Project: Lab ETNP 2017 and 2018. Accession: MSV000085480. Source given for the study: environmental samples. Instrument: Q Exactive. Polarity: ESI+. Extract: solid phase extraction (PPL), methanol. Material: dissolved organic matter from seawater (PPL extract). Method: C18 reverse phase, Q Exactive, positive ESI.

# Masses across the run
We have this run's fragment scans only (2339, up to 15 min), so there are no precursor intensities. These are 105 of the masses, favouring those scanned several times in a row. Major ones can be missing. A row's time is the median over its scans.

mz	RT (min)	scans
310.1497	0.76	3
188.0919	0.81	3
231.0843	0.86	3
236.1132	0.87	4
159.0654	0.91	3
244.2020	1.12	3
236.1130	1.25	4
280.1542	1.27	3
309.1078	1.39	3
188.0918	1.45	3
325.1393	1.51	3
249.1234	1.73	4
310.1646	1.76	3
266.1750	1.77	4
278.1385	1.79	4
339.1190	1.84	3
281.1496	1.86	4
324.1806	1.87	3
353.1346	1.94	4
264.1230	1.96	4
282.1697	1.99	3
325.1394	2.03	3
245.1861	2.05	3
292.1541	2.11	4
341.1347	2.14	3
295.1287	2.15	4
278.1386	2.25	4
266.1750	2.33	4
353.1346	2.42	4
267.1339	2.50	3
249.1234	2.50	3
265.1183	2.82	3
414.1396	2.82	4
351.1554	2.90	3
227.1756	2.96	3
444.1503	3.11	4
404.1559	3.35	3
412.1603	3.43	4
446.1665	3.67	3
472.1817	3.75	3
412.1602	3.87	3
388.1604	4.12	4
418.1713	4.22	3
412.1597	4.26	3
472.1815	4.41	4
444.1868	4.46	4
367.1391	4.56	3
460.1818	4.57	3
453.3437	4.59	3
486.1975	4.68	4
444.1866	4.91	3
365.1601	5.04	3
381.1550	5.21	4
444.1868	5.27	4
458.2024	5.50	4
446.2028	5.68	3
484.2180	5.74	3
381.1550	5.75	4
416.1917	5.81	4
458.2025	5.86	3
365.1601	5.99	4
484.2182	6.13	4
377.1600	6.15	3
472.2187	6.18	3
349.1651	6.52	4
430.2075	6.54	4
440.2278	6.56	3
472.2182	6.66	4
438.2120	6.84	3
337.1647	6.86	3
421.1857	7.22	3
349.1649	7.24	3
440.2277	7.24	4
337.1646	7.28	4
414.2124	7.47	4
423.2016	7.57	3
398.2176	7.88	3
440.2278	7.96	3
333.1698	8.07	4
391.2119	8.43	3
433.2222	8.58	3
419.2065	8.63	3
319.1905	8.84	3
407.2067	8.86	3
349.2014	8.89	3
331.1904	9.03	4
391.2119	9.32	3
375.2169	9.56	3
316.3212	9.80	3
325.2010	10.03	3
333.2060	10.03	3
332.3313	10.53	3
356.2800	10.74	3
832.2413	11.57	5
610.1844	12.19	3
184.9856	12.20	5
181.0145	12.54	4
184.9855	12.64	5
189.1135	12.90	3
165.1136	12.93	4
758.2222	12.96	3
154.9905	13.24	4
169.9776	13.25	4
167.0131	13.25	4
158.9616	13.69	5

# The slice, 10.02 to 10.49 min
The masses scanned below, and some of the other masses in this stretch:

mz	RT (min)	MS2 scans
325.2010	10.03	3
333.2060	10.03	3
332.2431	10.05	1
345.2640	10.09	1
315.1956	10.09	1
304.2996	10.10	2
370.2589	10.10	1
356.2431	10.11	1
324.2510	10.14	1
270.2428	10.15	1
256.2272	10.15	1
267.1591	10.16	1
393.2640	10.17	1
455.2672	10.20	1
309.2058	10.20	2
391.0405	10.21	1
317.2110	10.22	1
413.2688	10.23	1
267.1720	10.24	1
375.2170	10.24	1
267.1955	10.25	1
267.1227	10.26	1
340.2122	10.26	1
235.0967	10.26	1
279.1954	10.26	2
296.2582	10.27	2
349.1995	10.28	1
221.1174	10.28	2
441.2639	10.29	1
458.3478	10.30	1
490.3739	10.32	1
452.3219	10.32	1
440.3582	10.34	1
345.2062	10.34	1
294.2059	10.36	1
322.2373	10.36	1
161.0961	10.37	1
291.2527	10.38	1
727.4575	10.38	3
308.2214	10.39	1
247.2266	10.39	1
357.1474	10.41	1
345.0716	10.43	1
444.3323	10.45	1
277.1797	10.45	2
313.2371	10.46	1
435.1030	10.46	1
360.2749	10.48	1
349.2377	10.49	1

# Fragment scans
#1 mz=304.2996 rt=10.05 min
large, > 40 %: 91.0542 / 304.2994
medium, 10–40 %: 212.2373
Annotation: Benzododecinium, CCCCCCCCCCCC[N+](C)(C)Cc1ccccc1 or a close isomer (C21H38N, [M]+). Confidence 0.97.
Assigned peaks:
m/z 91.0542 C7H7+
m/z 212.2373 C14H30N+ loss of C7H8
m/z 304.2994 C21H38N+ (precursor)

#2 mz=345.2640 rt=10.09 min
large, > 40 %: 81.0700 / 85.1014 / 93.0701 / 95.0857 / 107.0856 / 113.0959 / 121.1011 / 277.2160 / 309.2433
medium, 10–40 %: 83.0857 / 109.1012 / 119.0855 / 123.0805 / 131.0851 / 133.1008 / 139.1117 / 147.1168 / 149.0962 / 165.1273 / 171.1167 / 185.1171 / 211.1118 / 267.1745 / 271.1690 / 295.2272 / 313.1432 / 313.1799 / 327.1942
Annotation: A weak lead: FA 18:1;O3 methyl ester, C19H36O5, [M+H]+. Confidence 0.52.
Assigned peaks:
m/z 81.0700 C6H9+
m/z 83.0857 C6H11+
m/z 85.1014 C6H13+
m/z 93.0701 C7H9+
m/z 95.0857 C7H11+
m/z 107.0856 C8H11+
m/z 109.1012 C8H13+
m/z 113.0959 C7H13O+
m/z 119.0855 C9H11+
m/z 121.1011 C9H13+
m/z 123.0805 C8H11O+
m/z 131.0851 C10H11+
m/z 133.1008 C10H13+
m/z 139.1117 C9H15O+
m/z 147.1168 C11H15+
m/z 149.0962 C10H13O+
m/z 165.1273 C11H17O+
m/z 171.1167 C13H15+
m/z 185.1171 C10H17O3+ loss of C9H20O2
m/z 277.2160 C18H29O2+
m/z 295.2272 C18H31O3+
m/z 309.2433 C19H33O3+ loss of 2 H2O

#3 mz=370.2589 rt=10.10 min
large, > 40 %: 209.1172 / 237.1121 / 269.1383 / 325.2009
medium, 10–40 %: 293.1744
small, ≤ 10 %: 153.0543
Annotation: Best ion formula, uncertain: C20H36NO5+. Confidence 0.58.
Assigned peaks:
m/z 209.1172 C12H17O3+ loss of C8H19NO2
m/z 269.1383 C14H21O5+ loss of C6H15N
m/z 293.1744 C17H25O4+
m/z 325.2009 C18H29O5+ loss of C2H7N

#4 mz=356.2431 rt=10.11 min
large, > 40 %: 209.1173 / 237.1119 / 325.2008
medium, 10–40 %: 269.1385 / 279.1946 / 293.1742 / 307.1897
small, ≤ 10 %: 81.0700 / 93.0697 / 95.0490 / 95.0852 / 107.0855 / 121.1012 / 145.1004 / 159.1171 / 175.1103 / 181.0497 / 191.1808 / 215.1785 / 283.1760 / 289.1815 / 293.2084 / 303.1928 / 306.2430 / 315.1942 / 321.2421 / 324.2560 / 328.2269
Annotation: Best ion formula, uncertain: C19H34NO5+. A better scan would help confirm this. Confidence 0.80.
Assigned peaks:
m/z 81.0700 C6H9+
m/z 93.0697 C7H9+
m/z 95.0490 C6H7O+
m/z 95.0852 C7H11+
m/z 107.0855 C8H11+
m/z 121.1012 C9H13+
m/z 145.1004 C11H13+
m/z 159.1171 C12H15+
m/z 181.0497 C9H9O4+
m/z 209.1173 C12H17O3+ loss of C7H17NO2
m/z 215.1785 C16H23+
m/z 269.1385 C14H21O5+ loss of C5H13N
m/z 279.1946 C17H27O3+ loss of C2H7NO2
m/z 293.1742 C17H25O4+
m/z 307.1897 C18H27O4+
m/z 325.2008 C18H29O5+ loss of CH5N

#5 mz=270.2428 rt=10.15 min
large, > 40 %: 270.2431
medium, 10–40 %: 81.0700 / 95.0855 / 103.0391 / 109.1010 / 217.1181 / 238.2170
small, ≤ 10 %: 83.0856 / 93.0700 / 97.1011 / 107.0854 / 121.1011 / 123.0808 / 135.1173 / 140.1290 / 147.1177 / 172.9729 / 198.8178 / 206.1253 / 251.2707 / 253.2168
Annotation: C16H32NO2+; most likely C16H31NO2 as [M+H]+. No structure assigned. Confidence 0.81.
Assigned peaks:
m/z 81.0700 C6H9+ loss of C10H23NO2
m/z 83.0856 C6H11+ loss of C10H21NO2
m/z 93.0700 C7H9+
m/z 95.0855 C7H11+ loss of C9H21NO2
m/z 97.1011 C7H13+ loss of C9H19NO2
m/z 107.0854 C8H11+
m/z 109.1010 C8H13+ loss of C8H19NO2
m/z 121.1011 C9H13+
m/z 123.0808 C8H11O+
m/z 135.1173 C10H15+
m/z 147.1177 C11H15+
m/z 238.2170 C15H28NO+ loss of CH4O
m/z 253.2168 C16H29O2+ loss of NH3
m/z 270.2431 C16H32NO2+ (precursor)
Chance of each structure for C16H31NO2 [M+H]+:
0.11 COC(=O)CCCCCCCC=CCCCCCN (in silico)
0.89 other

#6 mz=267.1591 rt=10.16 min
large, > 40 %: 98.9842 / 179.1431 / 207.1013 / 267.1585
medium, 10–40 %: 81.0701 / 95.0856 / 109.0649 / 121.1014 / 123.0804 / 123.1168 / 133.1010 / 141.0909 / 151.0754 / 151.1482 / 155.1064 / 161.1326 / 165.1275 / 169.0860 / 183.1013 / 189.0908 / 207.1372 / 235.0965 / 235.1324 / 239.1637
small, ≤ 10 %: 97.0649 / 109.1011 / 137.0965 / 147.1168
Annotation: Composition C15H23O4+; not identified further. Confidence 0.98.
Assigned peaks:
m/z 81.0701 C6H9+ loss of C9H14O4
m/z 95.0856 C7H11+ loss of C8H12O4
m/z 97.0649 C6H9O+ loss of C9H14O3
m/z 109.0649 C7H9O+ loss of C8H14O3
m/z 109.1011 C8H13+ loss of C7H10O4
m/z 121.1014 C9H13+ loss of C6H10O4
m/z 123.0804 C8H11O+ loss of C7H12O3
m/z 123.1168 C9H15+ loss of C6H8O4
m/z 133.1010 C10H13+ loss of C5H10O4
m/z 137.0965 C9H13O+ loss of C6H10O3
m/z 141.0909 C8H13O2+ loss of C7H10O2
m/z 147.1168 C11H15+ loss of C4H8O4
m/z 151.0754 C9H11O2+ loss of C6H12O2
m/z 151.1482 C11H19+ loss of C4H4O4
m/z 155.1064 C9H15O2+ loss of C6H8O2
m/z 161.1326 C12H17+ loss of C3H6O4
m/z 165.1275 C11H17O+ loss of C4H6O3
m/z 169.0860 C9H13O3+ loss of C6H10O
m/z 179.1431 C12H19O+ loss of C3H4O3
m/z 183.1013 C10H15O3+ loss of C5H8O
m/z 189.0908 C12H13O2+
m/z 207.1013 C12H15O3+ loss of C3H8O
m/z 207.1372 C13H19O2+ loss of C2H4O2
m/z 235.1324 C14H19O3+ loss of CH4O
m/z 239.1637 C14H23O3+ loss of CO
m/z 267.1585 C15H23O4+ (precursor)

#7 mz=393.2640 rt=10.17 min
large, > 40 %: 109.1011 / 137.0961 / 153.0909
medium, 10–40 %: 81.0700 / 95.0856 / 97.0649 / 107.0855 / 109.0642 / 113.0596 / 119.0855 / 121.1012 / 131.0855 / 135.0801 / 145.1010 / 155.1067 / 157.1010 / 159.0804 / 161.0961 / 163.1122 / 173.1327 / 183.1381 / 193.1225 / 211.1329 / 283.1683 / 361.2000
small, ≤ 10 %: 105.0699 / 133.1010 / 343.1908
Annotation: Best ion formula, uncertain: C23H37O5+. This ion alone may not settle the call. Confidence 0.63.
Assigned peaks:
m/z 81.0700 C6H9+
m/z 95.0856 C7H11+
m/z 97.0649 C6H9O+
m/z 105.0699 C8H9+
m/z 107.0855 C8H11+
m/z 109.0642 C7H9O+
m/z 109.1011 C8H13+
m/z 113.0596 C6H9O2+
m/z 119.0855 C9H11+
m/z 121.1012 C9H13+
m/z 131.0855 C10H11+
m/z 133.1010 C10H13+
m/z 135.0801 C9H11O+
m/z 137.0961 C9H13O+
m/z 145.1010 C11H13+
m/z 153.0909 C9H13O2+
m/z 155.1067 C9H15O2+
m/z 157.1010 C12H13+
m/z 159.0804 C11H11O+
m/z 161.0961 C11H13O+
m/z 163.1122 C11H15O+
m/z 173.1327 C13H17+
m/z 183.1381 C11H19O2+
m/z 193.1225 C12H17O2+
m/z 211.1329 C12H19O3+ loss of C11H18O2

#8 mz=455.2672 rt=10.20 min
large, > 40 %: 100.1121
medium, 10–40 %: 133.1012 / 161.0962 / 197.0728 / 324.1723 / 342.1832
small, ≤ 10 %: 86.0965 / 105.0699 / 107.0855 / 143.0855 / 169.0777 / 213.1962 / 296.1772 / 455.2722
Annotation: Fragments with one fitting formula: 143.0855 C11H11+, 133.1012 C10H13+, 105.0699 C8H9+, 100.1121 C6H14N+, 86.0965 C5H12N+.

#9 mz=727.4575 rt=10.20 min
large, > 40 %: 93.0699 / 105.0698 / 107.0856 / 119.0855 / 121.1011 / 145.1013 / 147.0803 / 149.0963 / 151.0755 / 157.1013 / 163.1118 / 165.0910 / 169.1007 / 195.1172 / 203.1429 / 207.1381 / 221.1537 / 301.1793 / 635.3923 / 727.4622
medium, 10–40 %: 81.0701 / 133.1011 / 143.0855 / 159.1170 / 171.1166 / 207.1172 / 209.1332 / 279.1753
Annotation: Formula candidates: C46H63O7+, score 0.51; C39H68O10P+, score 0.09. Top candidate: [M+H]+ of C46H62O7. Assuming C46H63O7+: peaks explained: 635.3923 C39H55O7+, 301.1793 C19H25O3+, 279.1753 C20H23O+, 221.1537 C14H21O2+, 209.1332 C16H17+, 207.1381 C13H19O2+, 207.1172 C16H15+, 203.1429 C14H19O+, 195.1172 C15H15+, 171.1166 C13H15+, 169.1007 C13H13+, 165.0910 C10H13O2+, 163.1118 C11H15O+, 159.1170 C12H15+, 157.1013 C12H13+, 151.0755 C9H11O2+, 149.0963 C10H13O+, 147.0803 C10H11O+, 145.1013 C11H13+, 143.0855 C11H11+, 133.1011 C10H13+, 121.1011 C9H13+, 119.0855 C9H11+, 107.0856 C8H11+, 105.0698 C8H9+, 93.0699 C7H9+, 81.0701 C6H9+.

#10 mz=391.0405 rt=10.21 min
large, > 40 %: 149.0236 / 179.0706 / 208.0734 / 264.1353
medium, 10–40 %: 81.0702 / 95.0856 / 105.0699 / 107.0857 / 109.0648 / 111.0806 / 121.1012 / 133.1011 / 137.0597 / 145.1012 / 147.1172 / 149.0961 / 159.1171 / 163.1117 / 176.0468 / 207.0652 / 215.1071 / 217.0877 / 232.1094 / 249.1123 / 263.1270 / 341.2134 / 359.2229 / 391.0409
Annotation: Fragments with one fitting formula: 159.1171 C12H15+, 147.1172 C11H15+, 145.1012 C11H13+, 133.1011 C10H13+, 121.1012 C9H13+, 111.0806 C7H11O+, 109.0648 C7H9O+, 107.0857 C8H11+, 105.0699 C8H9+, 95.0856 C7H11+, 81.0702 C6H9+.

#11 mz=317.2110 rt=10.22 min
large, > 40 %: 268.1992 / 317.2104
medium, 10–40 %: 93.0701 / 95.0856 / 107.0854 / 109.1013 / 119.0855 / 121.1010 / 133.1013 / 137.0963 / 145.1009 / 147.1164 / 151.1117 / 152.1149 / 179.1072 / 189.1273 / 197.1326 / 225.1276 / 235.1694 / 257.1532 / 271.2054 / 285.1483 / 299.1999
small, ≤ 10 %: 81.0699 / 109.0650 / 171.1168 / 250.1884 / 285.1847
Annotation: Composition C20H29O3+; not identified further. Confidence 1.00.
Assigned peaks:
m/z 81.0699 C6H9+
m/z 93.0701 C7H9+
m/z 95.0856 C7H11+
m/z 107.0854 C8H11+
m/z 109.0650 C7H9O+
m/z 109.1013 C8H13+
m/z 119.0855 C9H11+ loss of C11H18O3
m/z 121.1010 C9H13+ loss of C11H16O3
m/z 133.1013 C10H13+ loss of C10H16O3
m/z 137.0963 C9H13O+ loss of C11H16O2
m/z 145.1009 C11H13+ loss of C9H16O3
m/z 147.1164 C11H15+ loss of C9H14O3
m/z 151.1117 C10H15O+ loss of C10H14O2
m/z 171.1168 C13H15+ loss of C7H14O3
m/z 179.1072 C11H15O2+ loss of C9H14O
m/z 189.1273 C13H17O+ loss of C7H12O2
m/z 197.1326 C15H17+ loss of C5H12O3
m/z 235.1694 C15H23O2+ loss of C5H6O
m/z 257.1532 C17H21O2+ loss of C3H8O
m/z 271.2054 C19H27O+ loss of CH2O2
m/z 285.1847 C19H25O2+ loss of CH4O
m/z 299.1999 C20H27O2+ loss of H2O
m/z 317.2104 C20H29O3+ (precursor)

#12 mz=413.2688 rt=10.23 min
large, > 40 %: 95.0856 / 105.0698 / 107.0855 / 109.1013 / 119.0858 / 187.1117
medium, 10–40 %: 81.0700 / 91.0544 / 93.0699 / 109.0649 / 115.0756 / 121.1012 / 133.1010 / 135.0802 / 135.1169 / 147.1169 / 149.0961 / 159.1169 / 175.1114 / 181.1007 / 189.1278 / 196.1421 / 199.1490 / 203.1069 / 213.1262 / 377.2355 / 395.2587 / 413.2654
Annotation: Composition C26H37O4+; not identified further. Confidence 0.92.
Assigned peaks:
m/z 81.0700 C6H9+
m/z 91.0544 C7H7+
m/z 93.0699 C7H9+
m/z 95.0856 C7H11+
m/z 105.0698 C8H9+
m/z 107.0855 C8H11+
m/z 109.0649 C7H9O+
m/z 109.1013 C8H13+
m/z 115.0756 C6H11O2+
m/z 119.0858 C9H11+
m/z 121.1012 C9H13+
m/z 133.1010 C10H13+
m/z 135.0802 C9H11O+
m/z 135.1169 C10H15+
m/z 147.1169 C11H15+
m/z 149.0961 C10H13O+
m/z 159.1169 C12H15+
m/z 175.1114 C12H15O+
m/z 181.1007 C14H13+
m/z 187.1117 C13H15O+
m/z 189.1278 C13H17O+
m/z 199.1490 C15H19+
m/z 203.1069 C13H15O2+
m/z 395.2587 C26H35O3+ loss of H2O
m/z 413.2654 C26H37O4+ (precursor)

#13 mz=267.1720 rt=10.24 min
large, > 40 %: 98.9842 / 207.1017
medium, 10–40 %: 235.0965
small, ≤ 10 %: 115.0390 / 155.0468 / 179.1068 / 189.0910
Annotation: [M+H]+ of C12H27O4P; best candidate, uncertain: Tributyl phosphate, CCCCOP(=O)(OCCCC)OCCCC. Confidence 0.63.
Assigned peaks:
m/z 98.9842 H4O4P+ loss of C12H24
m/z 155.0468 C4H12O4P+ loss of C8H16
Chance of each structure for C12H27O4P [M+H]+:
0.63 Tributyl phosphate, CCCCOP(=O)(OCCCC)OCCCC
0.08 Triisobutyl phosphate, CC(C)COP(=O)(OCC(C)C)OCC(C)C
0.29 other

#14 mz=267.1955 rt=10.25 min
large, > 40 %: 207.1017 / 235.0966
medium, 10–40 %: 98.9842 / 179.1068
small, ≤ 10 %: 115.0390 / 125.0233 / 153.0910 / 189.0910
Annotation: Best ion formula, uncertain: C16H27O3+. A better scan would help confirm this. Some main peaks are unassigned, so the spectrum may be mixed.

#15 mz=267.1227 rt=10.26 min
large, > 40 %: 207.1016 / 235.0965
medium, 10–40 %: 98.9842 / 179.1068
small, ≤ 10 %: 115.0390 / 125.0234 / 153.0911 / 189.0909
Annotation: C14H19O5+; most likely C14H18O5 as [M+H]+. No structure assigned. Confidence 0.87.
Assigned peaks:
m/z 115.0390 C5H7O3+ loss of C9H12O2
m/z 125.0234 C6H5O3+ loss of C8H14O2
m/z 179.1068 C11H15O2+ loss of C3H4O3
m/z 189.0909 C12H13O2+ loss of C2H6O3
m/z 207.1016 C12H15O3+ loss of C2H4O2
m/z 235.0965 C13H15O4+ loss of CH4O

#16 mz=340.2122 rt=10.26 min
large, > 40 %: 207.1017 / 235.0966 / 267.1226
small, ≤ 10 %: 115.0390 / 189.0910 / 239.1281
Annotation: Best ion formula, uncertain: C18H30NO5+. Confidence 0.51.
Assigned peaks:
m/z 115.0390 C5H7O3+
m/z 207.1017 C12H15O3+ loss of C6H15NO2
m/z 267.1226 C14H19O5+ loss of C4H11N

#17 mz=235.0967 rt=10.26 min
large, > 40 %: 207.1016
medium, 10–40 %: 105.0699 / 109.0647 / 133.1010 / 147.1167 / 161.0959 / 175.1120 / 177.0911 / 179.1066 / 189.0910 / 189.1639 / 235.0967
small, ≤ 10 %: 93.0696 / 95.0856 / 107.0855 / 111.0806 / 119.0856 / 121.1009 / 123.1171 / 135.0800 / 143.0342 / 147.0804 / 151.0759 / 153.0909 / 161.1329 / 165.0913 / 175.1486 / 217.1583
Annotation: Level 3: related to the [M+H]+ ion of a known compound, CC1=C2C3OC(=O)C(C)(O)C3CCC2(C)CCC1=O, with -C2H6 (-30.0470 Da). Ion C13H15O4+, neutral C13H14O4. The link is tentative.
Assigned peaks:
m/z 93.0696 C7H9+ loss of C6H6O4
m/z 95.0856 C7H11+ loss of C6H4O4
m/z 105.0699 C8H9+ loss of C5H6O4
m/z 107.0855 C8H11+ loss of C5H4O4
m/z 111.0806 C7H11O+ loss of C6H4O3
m/z 119.0856 C9H11+ loss of C4H4O4
m/z 121.1009 C9H13+ loss of C4H2O4
m/z 133.1010 C10H13+ loss of C3H2O4
m/z 135.0800 C9H11O+ loss of C4H4O3
m/z 147.0804 C10H11O+ loss of C3H4O3
m/z 147.1167 C11H15+ loss of C2O4
m/z 153.0909 C9H13O2+ loss of C4H2O2
m/z 161.0959 C11H13O+ loss of C2H2O3
m/z 165.0913 C10H13O2+ loss of C3H2O2
m/z 179.1066 C11H15O2+ loss of C2O2
m/z 189.0910 C12H13O2+ loss of CH2O2
m/z 207.1016 C12H15O3+ loss of CO
m/z 235.0967 C13H15O4+ (precursor)

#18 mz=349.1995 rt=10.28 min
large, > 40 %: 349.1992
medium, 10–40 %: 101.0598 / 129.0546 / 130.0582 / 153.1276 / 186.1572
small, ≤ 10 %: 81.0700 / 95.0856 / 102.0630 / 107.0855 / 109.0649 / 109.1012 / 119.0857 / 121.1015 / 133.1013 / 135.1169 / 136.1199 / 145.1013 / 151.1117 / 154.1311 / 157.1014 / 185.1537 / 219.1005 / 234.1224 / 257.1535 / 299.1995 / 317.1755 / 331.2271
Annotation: C18H30NaO5+; most likely C18H30O5 as [M+Na]+. No structure assigned. Confidence 0.90.
Assigned peaks:
m/z 81.0700 C6H9+
m/z 95.0856 C7H11+
m/z 101.0598 C5H9O2+
m/z 107.0855 C8H11+
m/z 109.0649 C7H9O+
m/z 109.1012 C8H13+
m/z 119.0857 C9H11+
m/z 121.1015 C9H13+
m/z 129.0546 C6H9O3+
m/z 133.1013 C10H13+
m/z 135.1169 C10H15+
m/z 145.1013 C11H13+
m/z 151.1117 C10H15O+ loss of C8H15NaO4
m/z 153.1276 C10H17O+ loss of C8H13NaO4
m/z 157.1014 C12H13+
m/z 185.1537 C11H21O2+ loss of C7H9NaO3
m/z 257.1535 C17H21O2+
m/z 349.1992 C18H30NaO5+ (precursor)

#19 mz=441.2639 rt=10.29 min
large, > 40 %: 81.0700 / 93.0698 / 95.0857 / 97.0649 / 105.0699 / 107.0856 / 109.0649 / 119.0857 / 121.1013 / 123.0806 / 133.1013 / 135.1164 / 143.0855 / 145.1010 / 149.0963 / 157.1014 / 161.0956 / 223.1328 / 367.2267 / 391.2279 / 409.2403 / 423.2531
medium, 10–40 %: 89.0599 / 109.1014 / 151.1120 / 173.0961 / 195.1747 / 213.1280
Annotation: Composition C27H37O5+; not identified further. Confidence 0.99.
Assigned peaks:
m/z 81.0700 C6H9+
m/z 93.0698 C7H9+
m/z 95.0857 C7H11+
m/z 97.0649 C6H9O+
m/z 105.0699 C8H9+
m/z 107.0856 C8H11+
m/z 109.0649 C7H9O+
m/z 109.1014 C8H13+
m/z 119.0857 C9H11+
m/z 121.1013 C9H13+
m/z 123.0806 C8H11O+
m/z 133.1013 C10H13+
m/z 135.1164 C10H15+
m/z 143.0855 C11H11+
m/z 145.1010 C11H13+
m/z 149.0963 C10H13O+
m/z 151.1120 C10H15O+
m/z 157.1014 C12H13+
m/z 161.0956 C11H13O+
m/z 173.0961 C12H13O+
m/z 195.1747 C13H23O+
m/z 213.1280 C15H17O+
m/z 223.1328 C13H19O3+
m/z 367.2267 C24H31O3+ loss of C3H6O2
m/z 391.2279 C26H31O3+
m/z 423.2531 C27H35O4+ loss of H2O
Chance of each structure for C27H36O5 [M+H]+:
0.08 COC1(C)C=C(C)C(C(C)=CC=CC=CC=CC2(C)C3OC(=O)C2(C)C(=O)C3C)OC1C
0.04 Wortmannilactone I2, COC1OC(C)C(C)=CC1(C)C(C)=CC=CC=CC=CC1(C)C2OC(=O)C1(C)C(=O)C2C
0.88 other

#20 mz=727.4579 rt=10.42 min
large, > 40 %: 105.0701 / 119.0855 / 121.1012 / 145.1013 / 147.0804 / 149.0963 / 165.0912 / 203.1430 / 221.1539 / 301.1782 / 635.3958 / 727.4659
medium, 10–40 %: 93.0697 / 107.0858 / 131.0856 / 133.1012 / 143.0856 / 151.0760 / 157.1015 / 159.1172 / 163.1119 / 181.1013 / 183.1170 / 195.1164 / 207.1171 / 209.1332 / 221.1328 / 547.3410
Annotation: Formula candidates: C46H63O7+, score 0.59. Top candidate: [M+H]+ of C46H62O7. Assuming C46H63O7+: fragment formulas: 635.3958 C39H55O7+, 547.3410 C35H47O5+, 221.1539 C14H21O2+, 221.1328 C17H17+, 209.1332 C16H17+, 207.1171 C16H15+, 203.1430 C14H19O+, 195.1164 C15H15+, 183.1170 C14H15+, 181.1013 C14H13+, 165.0912 C10H13O2+, 163.1119 C11H15O+, 159.1172 C12H15+, 157.1015 C12H13+, 151.0760 C9H11O2+, 149.0963 C10H13O+, 147.0804 C10H11O+, 145.1013 C11H13+, 143.0856 C11H11+, 133.1012 C10H13+, 131.0856 C10H11+, 121.1012 C9H13+, 119.0855 C9H11+, 107.0858 C8H11+, 105.0701 C8H9+, 93.0697 C7H9+.

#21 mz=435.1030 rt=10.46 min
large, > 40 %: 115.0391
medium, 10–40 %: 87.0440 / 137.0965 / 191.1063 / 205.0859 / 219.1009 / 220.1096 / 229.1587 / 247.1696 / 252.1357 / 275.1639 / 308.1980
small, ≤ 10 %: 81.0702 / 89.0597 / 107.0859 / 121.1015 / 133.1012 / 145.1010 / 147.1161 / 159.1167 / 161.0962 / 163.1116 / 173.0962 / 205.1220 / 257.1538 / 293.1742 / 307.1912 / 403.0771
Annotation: Fragments with one fitting formula: 147.1161 C11H15+, 137.0965 C9H13O+, 133.1012 C10H13+, 115.0391 C5H7O3+, 87.0440 C4H7O2+.

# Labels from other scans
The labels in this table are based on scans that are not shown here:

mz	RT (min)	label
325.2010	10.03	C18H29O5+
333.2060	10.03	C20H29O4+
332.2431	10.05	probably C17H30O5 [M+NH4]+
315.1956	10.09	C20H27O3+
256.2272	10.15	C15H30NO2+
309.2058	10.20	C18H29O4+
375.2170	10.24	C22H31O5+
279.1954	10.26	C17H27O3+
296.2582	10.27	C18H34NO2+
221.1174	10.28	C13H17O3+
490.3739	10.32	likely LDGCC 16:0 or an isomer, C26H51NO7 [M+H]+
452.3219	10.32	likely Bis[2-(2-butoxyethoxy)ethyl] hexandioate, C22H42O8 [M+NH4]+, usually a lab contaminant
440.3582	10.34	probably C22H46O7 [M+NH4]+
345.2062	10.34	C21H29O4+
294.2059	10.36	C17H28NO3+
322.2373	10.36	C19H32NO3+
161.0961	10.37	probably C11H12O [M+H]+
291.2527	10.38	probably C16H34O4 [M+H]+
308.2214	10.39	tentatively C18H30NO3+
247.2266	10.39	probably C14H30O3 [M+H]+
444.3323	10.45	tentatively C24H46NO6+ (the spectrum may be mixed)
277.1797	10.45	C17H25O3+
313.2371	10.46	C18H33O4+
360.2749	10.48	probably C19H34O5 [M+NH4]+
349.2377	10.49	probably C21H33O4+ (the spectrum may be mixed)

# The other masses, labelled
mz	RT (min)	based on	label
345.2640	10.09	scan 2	tentatively FA 18:1;O3 methyl ester, C19H36O5 [M+H]+
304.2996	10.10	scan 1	Benzododecinium or an isomer, C21H38N [M]+, usually a lab contaminant
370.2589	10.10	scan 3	tentatively C20H36NO5+
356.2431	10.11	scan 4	tentatively C19H34NO5+
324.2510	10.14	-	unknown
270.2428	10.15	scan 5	probably C16H31NO2 [M+H]+
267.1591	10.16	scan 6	C15H23O4+
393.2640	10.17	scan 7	tentatively C23H37O5+
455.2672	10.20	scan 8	unknown
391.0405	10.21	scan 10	unknown
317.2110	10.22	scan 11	C20H29O3+
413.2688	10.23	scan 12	C26H37O4+
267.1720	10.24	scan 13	tentatively Tributyl phosphate, C12H27O4P [M+H]+, usually a lab contaminant
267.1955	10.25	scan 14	tentatively C16H27O3+ (the spectrum may be mixed)
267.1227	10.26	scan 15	probably C14H18O5 [M+H]+
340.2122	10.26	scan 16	tentatively C18H30NO5+
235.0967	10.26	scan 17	probably C13H14O4 [M+H]+
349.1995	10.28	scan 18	probably C18H30O5 [M+Na]+
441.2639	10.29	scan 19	C27H37O5+
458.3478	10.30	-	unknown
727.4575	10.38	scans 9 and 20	unknown
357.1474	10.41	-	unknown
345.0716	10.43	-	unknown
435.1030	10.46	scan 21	unknown